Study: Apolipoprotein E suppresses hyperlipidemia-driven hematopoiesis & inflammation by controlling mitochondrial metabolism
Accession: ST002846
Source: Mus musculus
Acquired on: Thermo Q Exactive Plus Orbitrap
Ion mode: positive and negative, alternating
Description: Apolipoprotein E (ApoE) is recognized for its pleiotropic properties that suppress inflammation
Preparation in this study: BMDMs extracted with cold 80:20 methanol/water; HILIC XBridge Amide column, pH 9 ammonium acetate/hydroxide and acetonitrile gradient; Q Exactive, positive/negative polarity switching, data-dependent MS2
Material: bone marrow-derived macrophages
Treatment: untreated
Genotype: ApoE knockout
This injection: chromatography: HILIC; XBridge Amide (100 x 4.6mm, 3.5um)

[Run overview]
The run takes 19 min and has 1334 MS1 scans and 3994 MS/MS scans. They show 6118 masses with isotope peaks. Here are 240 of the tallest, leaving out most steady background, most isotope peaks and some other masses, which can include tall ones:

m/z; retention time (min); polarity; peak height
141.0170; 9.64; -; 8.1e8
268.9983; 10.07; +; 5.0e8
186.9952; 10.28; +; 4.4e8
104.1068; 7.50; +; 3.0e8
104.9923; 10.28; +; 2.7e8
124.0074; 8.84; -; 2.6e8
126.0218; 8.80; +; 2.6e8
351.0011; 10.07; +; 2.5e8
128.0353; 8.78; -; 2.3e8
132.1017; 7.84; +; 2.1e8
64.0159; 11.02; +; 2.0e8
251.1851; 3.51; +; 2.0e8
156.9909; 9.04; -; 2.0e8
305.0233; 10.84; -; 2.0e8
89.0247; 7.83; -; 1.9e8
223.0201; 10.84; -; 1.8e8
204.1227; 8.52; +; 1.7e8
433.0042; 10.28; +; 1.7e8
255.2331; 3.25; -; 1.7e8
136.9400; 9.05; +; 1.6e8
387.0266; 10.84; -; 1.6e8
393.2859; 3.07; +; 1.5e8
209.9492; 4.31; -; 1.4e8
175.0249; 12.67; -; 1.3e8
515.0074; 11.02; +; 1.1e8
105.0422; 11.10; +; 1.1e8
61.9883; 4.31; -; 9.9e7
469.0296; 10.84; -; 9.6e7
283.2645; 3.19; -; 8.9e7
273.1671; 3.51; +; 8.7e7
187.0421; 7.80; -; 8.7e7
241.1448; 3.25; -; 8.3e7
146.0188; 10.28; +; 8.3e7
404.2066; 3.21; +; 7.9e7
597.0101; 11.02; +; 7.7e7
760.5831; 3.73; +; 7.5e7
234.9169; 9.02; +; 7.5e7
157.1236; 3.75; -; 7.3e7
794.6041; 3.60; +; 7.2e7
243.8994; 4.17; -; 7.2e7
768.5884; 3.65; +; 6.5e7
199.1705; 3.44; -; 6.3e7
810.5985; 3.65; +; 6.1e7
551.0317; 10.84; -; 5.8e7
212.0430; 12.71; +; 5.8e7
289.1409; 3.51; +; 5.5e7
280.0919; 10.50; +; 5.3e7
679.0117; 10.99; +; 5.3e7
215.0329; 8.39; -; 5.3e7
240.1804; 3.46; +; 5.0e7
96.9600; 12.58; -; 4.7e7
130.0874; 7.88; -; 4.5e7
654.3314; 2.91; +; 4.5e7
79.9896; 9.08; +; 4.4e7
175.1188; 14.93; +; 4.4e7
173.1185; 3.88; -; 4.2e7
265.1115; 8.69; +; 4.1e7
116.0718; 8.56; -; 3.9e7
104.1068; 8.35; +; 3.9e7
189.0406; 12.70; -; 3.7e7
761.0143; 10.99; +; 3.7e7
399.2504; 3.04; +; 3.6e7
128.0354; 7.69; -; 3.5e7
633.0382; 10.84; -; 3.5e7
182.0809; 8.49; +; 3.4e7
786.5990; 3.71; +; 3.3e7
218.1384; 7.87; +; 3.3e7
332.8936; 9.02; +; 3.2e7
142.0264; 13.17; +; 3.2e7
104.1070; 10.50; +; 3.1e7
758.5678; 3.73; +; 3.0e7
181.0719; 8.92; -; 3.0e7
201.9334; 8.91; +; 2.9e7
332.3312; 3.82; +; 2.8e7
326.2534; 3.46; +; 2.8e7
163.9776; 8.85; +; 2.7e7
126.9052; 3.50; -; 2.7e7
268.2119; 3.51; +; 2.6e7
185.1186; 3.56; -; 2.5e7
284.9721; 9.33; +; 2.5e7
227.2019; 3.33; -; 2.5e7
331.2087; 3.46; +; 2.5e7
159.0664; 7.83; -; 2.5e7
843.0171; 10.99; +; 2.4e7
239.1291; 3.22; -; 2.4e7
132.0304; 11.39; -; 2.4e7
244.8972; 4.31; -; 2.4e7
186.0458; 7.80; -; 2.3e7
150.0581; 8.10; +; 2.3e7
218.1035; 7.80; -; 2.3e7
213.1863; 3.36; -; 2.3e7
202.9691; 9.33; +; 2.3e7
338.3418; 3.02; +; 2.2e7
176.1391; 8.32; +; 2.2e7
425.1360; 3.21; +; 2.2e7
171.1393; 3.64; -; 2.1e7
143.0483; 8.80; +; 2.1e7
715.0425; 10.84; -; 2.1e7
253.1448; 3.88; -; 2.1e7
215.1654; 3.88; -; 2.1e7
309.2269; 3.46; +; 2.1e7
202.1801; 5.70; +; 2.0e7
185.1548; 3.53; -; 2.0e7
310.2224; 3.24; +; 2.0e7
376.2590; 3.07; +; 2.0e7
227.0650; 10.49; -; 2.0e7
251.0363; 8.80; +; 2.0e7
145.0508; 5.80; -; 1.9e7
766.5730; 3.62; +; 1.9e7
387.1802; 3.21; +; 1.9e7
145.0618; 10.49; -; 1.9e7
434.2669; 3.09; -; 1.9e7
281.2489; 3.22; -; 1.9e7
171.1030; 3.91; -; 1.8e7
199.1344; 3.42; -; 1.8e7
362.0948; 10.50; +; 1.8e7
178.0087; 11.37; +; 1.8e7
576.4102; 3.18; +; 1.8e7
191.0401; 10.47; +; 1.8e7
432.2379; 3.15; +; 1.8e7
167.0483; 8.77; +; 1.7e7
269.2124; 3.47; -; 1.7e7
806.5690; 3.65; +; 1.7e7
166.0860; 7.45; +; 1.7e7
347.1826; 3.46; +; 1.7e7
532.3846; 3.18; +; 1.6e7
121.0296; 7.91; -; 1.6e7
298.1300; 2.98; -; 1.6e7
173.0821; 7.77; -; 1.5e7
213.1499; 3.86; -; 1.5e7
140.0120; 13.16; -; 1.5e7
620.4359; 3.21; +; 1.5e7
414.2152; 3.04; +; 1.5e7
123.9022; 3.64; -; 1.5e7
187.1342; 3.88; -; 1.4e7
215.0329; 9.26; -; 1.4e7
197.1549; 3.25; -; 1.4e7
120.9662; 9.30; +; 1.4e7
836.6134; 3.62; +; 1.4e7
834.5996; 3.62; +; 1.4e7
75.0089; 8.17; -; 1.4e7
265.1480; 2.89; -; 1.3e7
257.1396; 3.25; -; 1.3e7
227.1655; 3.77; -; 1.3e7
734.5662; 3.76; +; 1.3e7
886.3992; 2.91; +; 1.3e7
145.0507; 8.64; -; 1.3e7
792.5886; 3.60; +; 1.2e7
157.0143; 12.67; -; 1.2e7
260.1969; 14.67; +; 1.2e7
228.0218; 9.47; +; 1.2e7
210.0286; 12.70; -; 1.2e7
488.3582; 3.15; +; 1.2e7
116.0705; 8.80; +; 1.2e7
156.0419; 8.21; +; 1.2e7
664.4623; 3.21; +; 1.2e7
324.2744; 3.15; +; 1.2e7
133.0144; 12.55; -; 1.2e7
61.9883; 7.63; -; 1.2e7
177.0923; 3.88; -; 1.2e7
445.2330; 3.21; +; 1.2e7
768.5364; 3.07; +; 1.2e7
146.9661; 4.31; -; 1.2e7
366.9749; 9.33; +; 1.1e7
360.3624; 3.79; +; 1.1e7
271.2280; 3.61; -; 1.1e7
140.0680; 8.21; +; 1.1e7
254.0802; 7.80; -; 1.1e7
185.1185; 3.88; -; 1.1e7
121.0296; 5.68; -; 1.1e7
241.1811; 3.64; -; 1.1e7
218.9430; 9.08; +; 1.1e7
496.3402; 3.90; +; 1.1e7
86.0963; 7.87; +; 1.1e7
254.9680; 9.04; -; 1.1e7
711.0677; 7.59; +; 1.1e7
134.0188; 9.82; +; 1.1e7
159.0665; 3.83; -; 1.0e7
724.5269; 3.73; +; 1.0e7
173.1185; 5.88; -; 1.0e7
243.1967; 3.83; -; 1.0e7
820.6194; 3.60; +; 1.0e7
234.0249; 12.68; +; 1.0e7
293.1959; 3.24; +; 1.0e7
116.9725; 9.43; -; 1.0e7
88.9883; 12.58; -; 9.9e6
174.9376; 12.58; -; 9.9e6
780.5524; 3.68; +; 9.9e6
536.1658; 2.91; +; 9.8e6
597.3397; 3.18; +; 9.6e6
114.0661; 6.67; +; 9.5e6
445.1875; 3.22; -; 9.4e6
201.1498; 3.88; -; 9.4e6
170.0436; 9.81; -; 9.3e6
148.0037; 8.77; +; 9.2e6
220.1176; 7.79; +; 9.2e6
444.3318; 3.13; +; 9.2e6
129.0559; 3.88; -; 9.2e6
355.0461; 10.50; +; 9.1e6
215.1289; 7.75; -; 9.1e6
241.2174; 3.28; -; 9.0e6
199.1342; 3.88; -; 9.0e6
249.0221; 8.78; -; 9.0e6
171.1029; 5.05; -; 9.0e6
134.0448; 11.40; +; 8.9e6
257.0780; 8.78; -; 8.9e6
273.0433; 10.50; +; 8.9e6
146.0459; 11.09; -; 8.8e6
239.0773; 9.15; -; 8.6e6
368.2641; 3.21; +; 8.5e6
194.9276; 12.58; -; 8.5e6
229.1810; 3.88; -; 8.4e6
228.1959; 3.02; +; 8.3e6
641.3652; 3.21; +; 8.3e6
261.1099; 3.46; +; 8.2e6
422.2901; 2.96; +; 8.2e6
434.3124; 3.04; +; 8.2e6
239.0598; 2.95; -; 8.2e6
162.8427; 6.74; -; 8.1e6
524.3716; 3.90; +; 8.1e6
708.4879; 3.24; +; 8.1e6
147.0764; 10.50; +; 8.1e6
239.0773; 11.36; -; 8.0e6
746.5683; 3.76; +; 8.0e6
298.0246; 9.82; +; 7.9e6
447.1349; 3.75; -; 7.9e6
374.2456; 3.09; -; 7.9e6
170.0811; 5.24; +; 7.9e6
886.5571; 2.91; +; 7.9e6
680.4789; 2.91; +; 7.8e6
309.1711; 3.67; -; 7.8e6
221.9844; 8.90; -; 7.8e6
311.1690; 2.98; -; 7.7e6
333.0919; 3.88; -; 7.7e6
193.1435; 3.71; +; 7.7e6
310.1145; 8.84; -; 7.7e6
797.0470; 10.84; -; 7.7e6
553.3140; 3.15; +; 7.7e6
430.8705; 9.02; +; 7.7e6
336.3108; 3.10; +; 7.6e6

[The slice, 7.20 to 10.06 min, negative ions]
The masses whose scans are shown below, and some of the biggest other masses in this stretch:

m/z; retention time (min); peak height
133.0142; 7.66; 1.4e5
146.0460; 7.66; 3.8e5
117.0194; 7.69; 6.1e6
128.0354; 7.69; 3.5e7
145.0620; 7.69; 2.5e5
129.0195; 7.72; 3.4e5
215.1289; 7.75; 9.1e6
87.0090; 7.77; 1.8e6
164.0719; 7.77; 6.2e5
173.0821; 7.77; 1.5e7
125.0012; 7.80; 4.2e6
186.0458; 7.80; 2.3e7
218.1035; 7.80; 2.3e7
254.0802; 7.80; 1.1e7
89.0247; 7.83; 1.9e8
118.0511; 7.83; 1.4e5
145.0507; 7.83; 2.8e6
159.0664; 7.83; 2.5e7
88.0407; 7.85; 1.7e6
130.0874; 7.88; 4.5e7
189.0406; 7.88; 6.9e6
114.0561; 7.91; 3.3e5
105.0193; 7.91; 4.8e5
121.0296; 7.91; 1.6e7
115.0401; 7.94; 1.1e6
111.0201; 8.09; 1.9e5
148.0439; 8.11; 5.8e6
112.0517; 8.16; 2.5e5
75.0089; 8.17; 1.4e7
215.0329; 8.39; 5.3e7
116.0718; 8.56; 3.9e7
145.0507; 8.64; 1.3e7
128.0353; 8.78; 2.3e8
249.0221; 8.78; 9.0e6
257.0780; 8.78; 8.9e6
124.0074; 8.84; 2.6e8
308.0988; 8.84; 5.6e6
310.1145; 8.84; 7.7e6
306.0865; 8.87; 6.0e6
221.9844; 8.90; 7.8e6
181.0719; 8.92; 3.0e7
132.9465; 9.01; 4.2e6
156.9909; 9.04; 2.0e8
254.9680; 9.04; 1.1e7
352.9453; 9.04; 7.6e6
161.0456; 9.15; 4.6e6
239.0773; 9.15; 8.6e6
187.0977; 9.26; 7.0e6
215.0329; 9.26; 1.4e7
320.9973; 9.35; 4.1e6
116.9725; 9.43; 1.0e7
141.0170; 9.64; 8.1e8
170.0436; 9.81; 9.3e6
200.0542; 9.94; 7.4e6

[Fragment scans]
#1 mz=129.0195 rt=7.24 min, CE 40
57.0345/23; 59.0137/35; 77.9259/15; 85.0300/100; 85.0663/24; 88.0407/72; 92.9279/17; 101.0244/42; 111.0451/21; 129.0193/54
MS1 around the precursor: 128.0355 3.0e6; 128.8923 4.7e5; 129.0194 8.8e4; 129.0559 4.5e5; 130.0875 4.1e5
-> Likely formula C5H6O4 ([M-H]-, ion C5H5O4-). This scan alone may not settle the call. Estimated probability 0.86. The spectrum may be mixed.
Peak formulas, by exact mass:
- 57.0345 C3H5O- loss of C2O3
- 59.0137 C2H3O2- loss of C3H2O2
- 85.0300 C4H5O2- loss of CO2
- 101.0244 C4H5O3- loss of CO
- 129.0193 precursor
Chance of each structure for C5H6O4 [M-H]-:
- O=C1CCC(C(=O)O)O1 (0.06)
- Itaconic acid, C=C(CC(=O)O)C(=O)O (0.05)
- other (0.89)

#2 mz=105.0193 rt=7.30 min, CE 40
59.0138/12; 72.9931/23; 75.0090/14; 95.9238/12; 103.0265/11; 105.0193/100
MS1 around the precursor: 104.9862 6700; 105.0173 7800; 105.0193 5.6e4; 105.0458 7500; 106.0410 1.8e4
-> The ion is C3H5O4-. Estimated probability 1.00. Likely class: Organooxygen compounds.
Peak formulas, by exact mass:
- 59.0138 C2H3O2- loss of CH2O2
- 72.9931 C2HO3- loss of CH4O
- 75.0090 C2H3O3- loss of CH2O
- 105.0193 precursor

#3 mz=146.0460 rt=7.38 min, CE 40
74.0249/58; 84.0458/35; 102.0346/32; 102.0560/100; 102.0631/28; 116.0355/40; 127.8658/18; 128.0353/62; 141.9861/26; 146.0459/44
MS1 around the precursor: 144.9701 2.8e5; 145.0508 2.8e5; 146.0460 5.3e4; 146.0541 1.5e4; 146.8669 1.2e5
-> The ion is C5H8NO4-. Estimated probability 1.00.
Peak formulas, by exact mass:
- 74.0249 C2H4NO2- loss of C3H4O2
- 84.0458 C4H6NO- loss of CH2O3
- 102.0560 C4H8NO2- loss of CO2
- 116.0355 C4H6NO3- loss of CH2O
- 128.0353 C5H6NO3- loss of H2O
- 146.0459 precursor

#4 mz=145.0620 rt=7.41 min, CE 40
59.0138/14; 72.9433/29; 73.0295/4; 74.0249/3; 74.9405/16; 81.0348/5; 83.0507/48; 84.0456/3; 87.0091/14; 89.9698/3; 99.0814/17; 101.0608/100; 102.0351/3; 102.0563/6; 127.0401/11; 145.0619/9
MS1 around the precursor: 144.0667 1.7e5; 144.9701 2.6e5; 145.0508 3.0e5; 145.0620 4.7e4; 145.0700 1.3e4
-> Likely formula C5H10N2O3 ([M-H]-, ion C5H9N2O3-). The spectrum may be mixed.

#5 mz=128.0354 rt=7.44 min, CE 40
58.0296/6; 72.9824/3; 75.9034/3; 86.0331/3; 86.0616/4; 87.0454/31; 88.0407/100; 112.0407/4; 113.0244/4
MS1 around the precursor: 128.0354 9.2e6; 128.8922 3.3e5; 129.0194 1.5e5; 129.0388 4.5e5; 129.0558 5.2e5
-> Tentative composition C5H6NO3-. Estimated probability 0.51.
Peak formulas, by exact mass:
- 58.0296 C2H4NO- loss of C3H2O2

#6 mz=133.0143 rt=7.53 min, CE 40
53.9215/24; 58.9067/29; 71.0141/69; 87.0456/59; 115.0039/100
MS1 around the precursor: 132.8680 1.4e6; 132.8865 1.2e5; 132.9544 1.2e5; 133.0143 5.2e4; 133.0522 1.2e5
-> The ion is C4H5O5-. Estimated probability 1.00.
Peak formulas, by exact mass:
- 71.0141 C3H3O2- loss of CH2O3
- 115.0039 C4H3O4- loss of H2O

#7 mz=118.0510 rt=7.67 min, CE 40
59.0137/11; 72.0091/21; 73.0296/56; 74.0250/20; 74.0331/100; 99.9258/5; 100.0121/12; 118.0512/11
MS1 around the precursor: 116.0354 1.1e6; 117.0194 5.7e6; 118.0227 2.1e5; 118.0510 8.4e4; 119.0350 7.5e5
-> Likely formula C4H9NO3 ([M-H]-, ion C4H8NO3-). The spectrum may be mixed.

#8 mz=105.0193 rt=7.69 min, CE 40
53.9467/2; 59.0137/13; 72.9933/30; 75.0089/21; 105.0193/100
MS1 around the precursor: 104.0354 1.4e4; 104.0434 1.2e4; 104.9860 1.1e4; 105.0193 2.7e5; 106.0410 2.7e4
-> The ion is C3H5O4-. Estimated probability 1.00.
Peak formulas, by exact mass:
- 59.0137 C2H3O2- loss of CH2O2
- 72.9933 C2HO3- loss of CH4O
- 75.0089 C2H3O3- loss of CH2O
- 105.0193 precursor

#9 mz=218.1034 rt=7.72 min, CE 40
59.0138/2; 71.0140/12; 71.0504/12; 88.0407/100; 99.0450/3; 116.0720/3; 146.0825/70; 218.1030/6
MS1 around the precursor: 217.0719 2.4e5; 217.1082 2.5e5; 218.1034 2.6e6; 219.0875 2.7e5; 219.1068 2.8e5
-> [M-H]- of pantothenic acid (C9H17NO5); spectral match. C(CNC(=O)C(O)C(C)(C)CO)C(=O)O. (Organooxygen compounds).
Peak formulas, by exact mass:
- 59.0138 C2H3O2- acetate or sugar cross-ring ion
- 71.0140 C3H3O2-
- 71.0504 C4H7O- (piece *C(C)(C)CO)
- 88.0407 C3H6NO2-
- 99.0450 C5H7O2-
- 116.0720 C5H10NO2-
- 146.0825 C6H12NO3- (piece *NC(=O)C(O)C(C)(C)CO)
- 218.1030 precursor

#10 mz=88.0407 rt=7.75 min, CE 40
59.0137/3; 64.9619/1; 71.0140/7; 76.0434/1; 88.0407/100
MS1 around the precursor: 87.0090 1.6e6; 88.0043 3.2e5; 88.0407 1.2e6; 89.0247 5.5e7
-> Likely formula C3H7NO2 ([M-H]-, ion C3H6NO2-). Estimated probability 0.94.
Peak formulas, by exact mass:
- 59.0137 C2H3O2- loss of CH3N
- 71.0140 C3H3O2- loss of NH3
- 88.0407 precursor
Chance of each structure for C3H7NO2 [M-H]-:
- beta-Alanine, NCCC(=O)O (0.24)
- other (0.76)

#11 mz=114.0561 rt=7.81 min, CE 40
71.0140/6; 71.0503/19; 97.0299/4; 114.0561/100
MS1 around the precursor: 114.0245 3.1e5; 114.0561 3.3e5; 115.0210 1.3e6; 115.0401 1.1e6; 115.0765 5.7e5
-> Likely formula C5H9NO2 ([M-H]-, ion C5H8NO2-). Estimated probability 0.97.
Peak formulas, by exact mass:
- 71.0140 C3H3O2- loss of C2H5N
- 71.0503 C4H7O- loss of HNCO
- 97.0299 C5H5O2- loss of NH3
- 114.0561 precursor

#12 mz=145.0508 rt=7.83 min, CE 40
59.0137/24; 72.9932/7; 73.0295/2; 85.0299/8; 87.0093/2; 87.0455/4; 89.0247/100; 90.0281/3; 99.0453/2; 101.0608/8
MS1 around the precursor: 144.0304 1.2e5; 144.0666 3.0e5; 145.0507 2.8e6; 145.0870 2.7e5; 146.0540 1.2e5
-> The ion is C6H9O4-. Estimated probability 1.00.
Peak formulas, by exact mass:
- 59.0137 C2H3O2- loss of C4H6O2
- 72.9932 C2HO3- loss of C4H8O
- 85.0299 C4H5O2- loss of C2H4O2
- 89.0247 C3H5O3- loss of C3H4O
- 101.0608 C5H9O2- loss of CO2

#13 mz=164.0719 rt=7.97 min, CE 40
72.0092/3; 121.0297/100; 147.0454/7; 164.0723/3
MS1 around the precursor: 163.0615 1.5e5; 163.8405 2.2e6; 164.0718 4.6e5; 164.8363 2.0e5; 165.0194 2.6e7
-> Tentatively Phenylalanine, NC(Cc1ccccc1)C(=O)O (C9H11NO2, [M-H]-). Estimated probability 0.70. The spectrum may be mixed.
Peak formulas, by exact mass:
- 121.0297 C7H5O2- loss of C2H5N
- 147.0454 C9H7O2- loss of NH3
- 164.0723 precursor
Chance of each structure for C9H11NO2 [M-H]-:
- Phenylalanine, NC(Cc1ccccc1)C(=O)O (0.70)
- other (0.30)

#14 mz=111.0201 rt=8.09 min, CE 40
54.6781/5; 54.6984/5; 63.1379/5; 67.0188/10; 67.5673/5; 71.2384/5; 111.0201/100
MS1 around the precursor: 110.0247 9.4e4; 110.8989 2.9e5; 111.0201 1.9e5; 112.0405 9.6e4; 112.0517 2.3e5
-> Tentative composition C4H3N2O2-. This scan alone may not settle the call. The spectrum may be mixed.

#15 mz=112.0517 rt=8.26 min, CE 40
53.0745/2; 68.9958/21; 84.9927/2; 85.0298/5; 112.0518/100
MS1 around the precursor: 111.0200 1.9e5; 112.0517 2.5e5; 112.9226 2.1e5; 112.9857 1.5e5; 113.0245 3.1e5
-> Tentative composition C4H6N3O-.

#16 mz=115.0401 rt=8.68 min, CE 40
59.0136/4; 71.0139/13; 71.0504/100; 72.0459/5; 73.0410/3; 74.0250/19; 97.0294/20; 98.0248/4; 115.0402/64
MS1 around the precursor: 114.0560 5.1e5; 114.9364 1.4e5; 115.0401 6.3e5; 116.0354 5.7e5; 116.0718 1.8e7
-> Likely formula C5H8O3 ([M-H]-, ion C5H7O3-). Estimated probability 0.99.
Peak formulas, by exact mass:
- 59.0136 C2H3O2- loss of C3H4O
- 71.0139 C3H3O2- loss of C2H4O
- 71.0504 C4H7O- loss of CO2
- 97.0294 C5H5O2- loss of H2O
- 115.0402 precursor
Chance of each structure for C5H8O3 [M-H]-:
- 5-oxopentanoate, O=CCCCC(=O)O (0.35)
- 4-hydroxypent-2-enoic acid, CC(O)C=CC(=O)O (0.18)
- other (0.47)

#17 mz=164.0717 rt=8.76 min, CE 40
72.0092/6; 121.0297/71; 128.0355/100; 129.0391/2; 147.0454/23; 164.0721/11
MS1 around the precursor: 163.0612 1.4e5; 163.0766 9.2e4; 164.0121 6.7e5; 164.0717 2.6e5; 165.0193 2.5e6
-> The ion is C9H10NO2-. The spectrum may be mixed.

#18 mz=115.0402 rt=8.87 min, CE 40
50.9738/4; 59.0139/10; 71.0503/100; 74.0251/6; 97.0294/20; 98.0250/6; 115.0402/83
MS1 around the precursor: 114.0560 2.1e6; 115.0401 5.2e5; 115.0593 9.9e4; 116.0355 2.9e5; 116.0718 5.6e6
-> Likely formula C5H8O3 ([M-H]-, ion C5H7O3-). Estimated probability 0.98.
Peak formulas, by exact mass:
- 59.0139 C2H3O2- loss of C3H4O
- 71.0503 C4H7O- loss of CO2
- 97.0294 C5H5O2- loss of H2O
- 115.0402 precursor
Chance of each structure for C5H8O3 [M-H]-:
- 5-oxopentanoate, O=CCCCC(=O)O (0.12)
- 4-hydroxypent-3-enoic acid, CC(O)=CCC(=O)O (0.05)
- other (0.83)

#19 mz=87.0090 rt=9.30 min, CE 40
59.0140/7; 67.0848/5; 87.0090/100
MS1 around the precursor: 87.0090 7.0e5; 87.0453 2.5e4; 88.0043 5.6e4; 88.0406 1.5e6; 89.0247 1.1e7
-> The ion is C3H3O3-. May be an in-source fragment. Estimated probability 0.92.
Peak formulas, by exact mass:
- 59.0140 C2H3O2- loss of CO
- 87.0090 precursor

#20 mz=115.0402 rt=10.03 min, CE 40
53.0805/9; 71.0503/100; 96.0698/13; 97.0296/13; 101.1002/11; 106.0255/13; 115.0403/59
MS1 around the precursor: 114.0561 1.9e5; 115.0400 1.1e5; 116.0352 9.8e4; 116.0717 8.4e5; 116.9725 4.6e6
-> Tentatively Levulinic acid, CC(=O)CCC(=O)O (C5H8O3, [M-H]-). Estimated probability 0.53.
Peak formulas, by exact mass:
- 71.0503 C4H7O- loss of CO2
- 97.0296 C5H5O2- loss of H2O
- 115.0403 precursor
Chance of each structure for C5H8O3 [M-H]-:
- Levulinic acid, CC(=O)CCC(=O)O (0.53)
- 5-oxopentanoate, O=CCCCC(=O)O (0.11)
- other (0.36)

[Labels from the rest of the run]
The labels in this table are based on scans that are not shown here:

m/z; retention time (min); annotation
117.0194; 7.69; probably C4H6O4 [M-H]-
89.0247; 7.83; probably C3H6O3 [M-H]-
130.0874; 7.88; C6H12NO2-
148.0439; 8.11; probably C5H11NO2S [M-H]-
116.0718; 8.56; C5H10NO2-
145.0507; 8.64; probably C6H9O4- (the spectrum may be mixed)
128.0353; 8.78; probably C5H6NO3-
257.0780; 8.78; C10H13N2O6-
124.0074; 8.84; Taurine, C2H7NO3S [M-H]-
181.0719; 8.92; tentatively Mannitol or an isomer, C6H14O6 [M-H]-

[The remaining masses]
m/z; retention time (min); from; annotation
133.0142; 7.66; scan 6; C4H5O5-
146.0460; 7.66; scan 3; C5H8NO4-
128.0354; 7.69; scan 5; tentatively C5H6NO3-
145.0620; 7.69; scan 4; probably C5H10N2O3 [M-H]- (the spectrum may be mixed)
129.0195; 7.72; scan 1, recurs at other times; probably C5H6O4 [M-H]- (the spectrum may be mixed) (perhaps background, or a peak's tail)
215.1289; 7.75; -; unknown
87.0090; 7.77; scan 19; probably C3H3O3-
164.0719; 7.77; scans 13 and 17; tentatively Phenylalanine, C9H11NO2 [M-H]- (the spectrum may be mixed)
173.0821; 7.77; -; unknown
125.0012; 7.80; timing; probably [M+Cl]- of the molecule that gives 89.0247 (C3H6O3)
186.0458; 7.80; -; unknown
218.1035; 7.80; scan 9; putatively pantothenic acid, C9H17NO5 [M-H]-
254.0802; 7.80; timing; probably [M+Cl]- of the molecule that gives 218.1035 (putatively pantothenic acid)
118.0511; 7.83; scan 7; probably C4H9NO3 [M-H]- (the spectrum may be mixed)
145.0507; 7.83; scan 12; C6H9O4-
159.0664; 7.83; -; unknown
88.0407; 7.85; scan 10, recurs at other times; probably C3H7NO2 [M-H]- (perhaps background, or a peak's tail)
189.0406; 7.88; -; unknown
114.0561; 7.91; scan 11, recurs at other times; probably C5H9NO2 [M-H]- (perhaps background, or a peak's tail)
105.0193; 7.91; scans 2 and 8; C3H5O4-
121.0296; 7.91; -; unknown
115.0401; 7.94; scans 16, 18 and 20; tentatively Levulinic acid, C5H8O3 [M-H]-
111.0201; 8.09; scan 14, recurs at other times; tentatively C4H3N2O2- (the spectrum may be mixed) (perhaps background, or a peak's tail)
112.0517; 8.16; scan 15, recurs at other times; tentatively C4H6N3O- (perhaps background, or a peak's tail)
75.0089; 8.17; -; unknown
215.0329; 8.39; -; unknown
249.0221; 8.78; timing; probably [2M-H]- of the molecule that gives 124.0074 (Taurine)
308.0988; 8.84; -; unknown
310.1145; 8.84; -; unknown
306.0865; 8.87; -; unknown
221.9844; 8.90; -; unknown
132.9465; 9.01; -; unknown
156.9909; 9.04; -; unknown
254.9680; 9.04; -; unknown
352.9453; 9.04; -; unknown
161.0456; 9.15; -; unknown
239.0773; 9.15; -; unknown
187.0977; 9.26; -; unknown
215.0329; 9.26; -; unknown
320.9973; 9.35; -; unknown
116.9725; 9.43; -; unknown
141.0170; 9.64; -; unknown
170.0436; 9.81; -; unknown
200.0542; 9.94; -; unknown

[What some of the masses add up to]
- At 7.80 min, 2 masses probably come from one molecule, putatively pantothenic acid (C9H17NO5): 218.1035 [M-H]- and 254.0802 [M+Cl]-.
- At 7.83 min, 2 masses probably come from one molecule, C3H6O3: 89.0247 [M-H]- and 125.0012 [M+Cl]-.
- At 8.84 min, 2 masses probably come from one molecule, Taurine (C2H7NO3S): 124.0074 [M-H]- and 249.0221 [2M-H]-.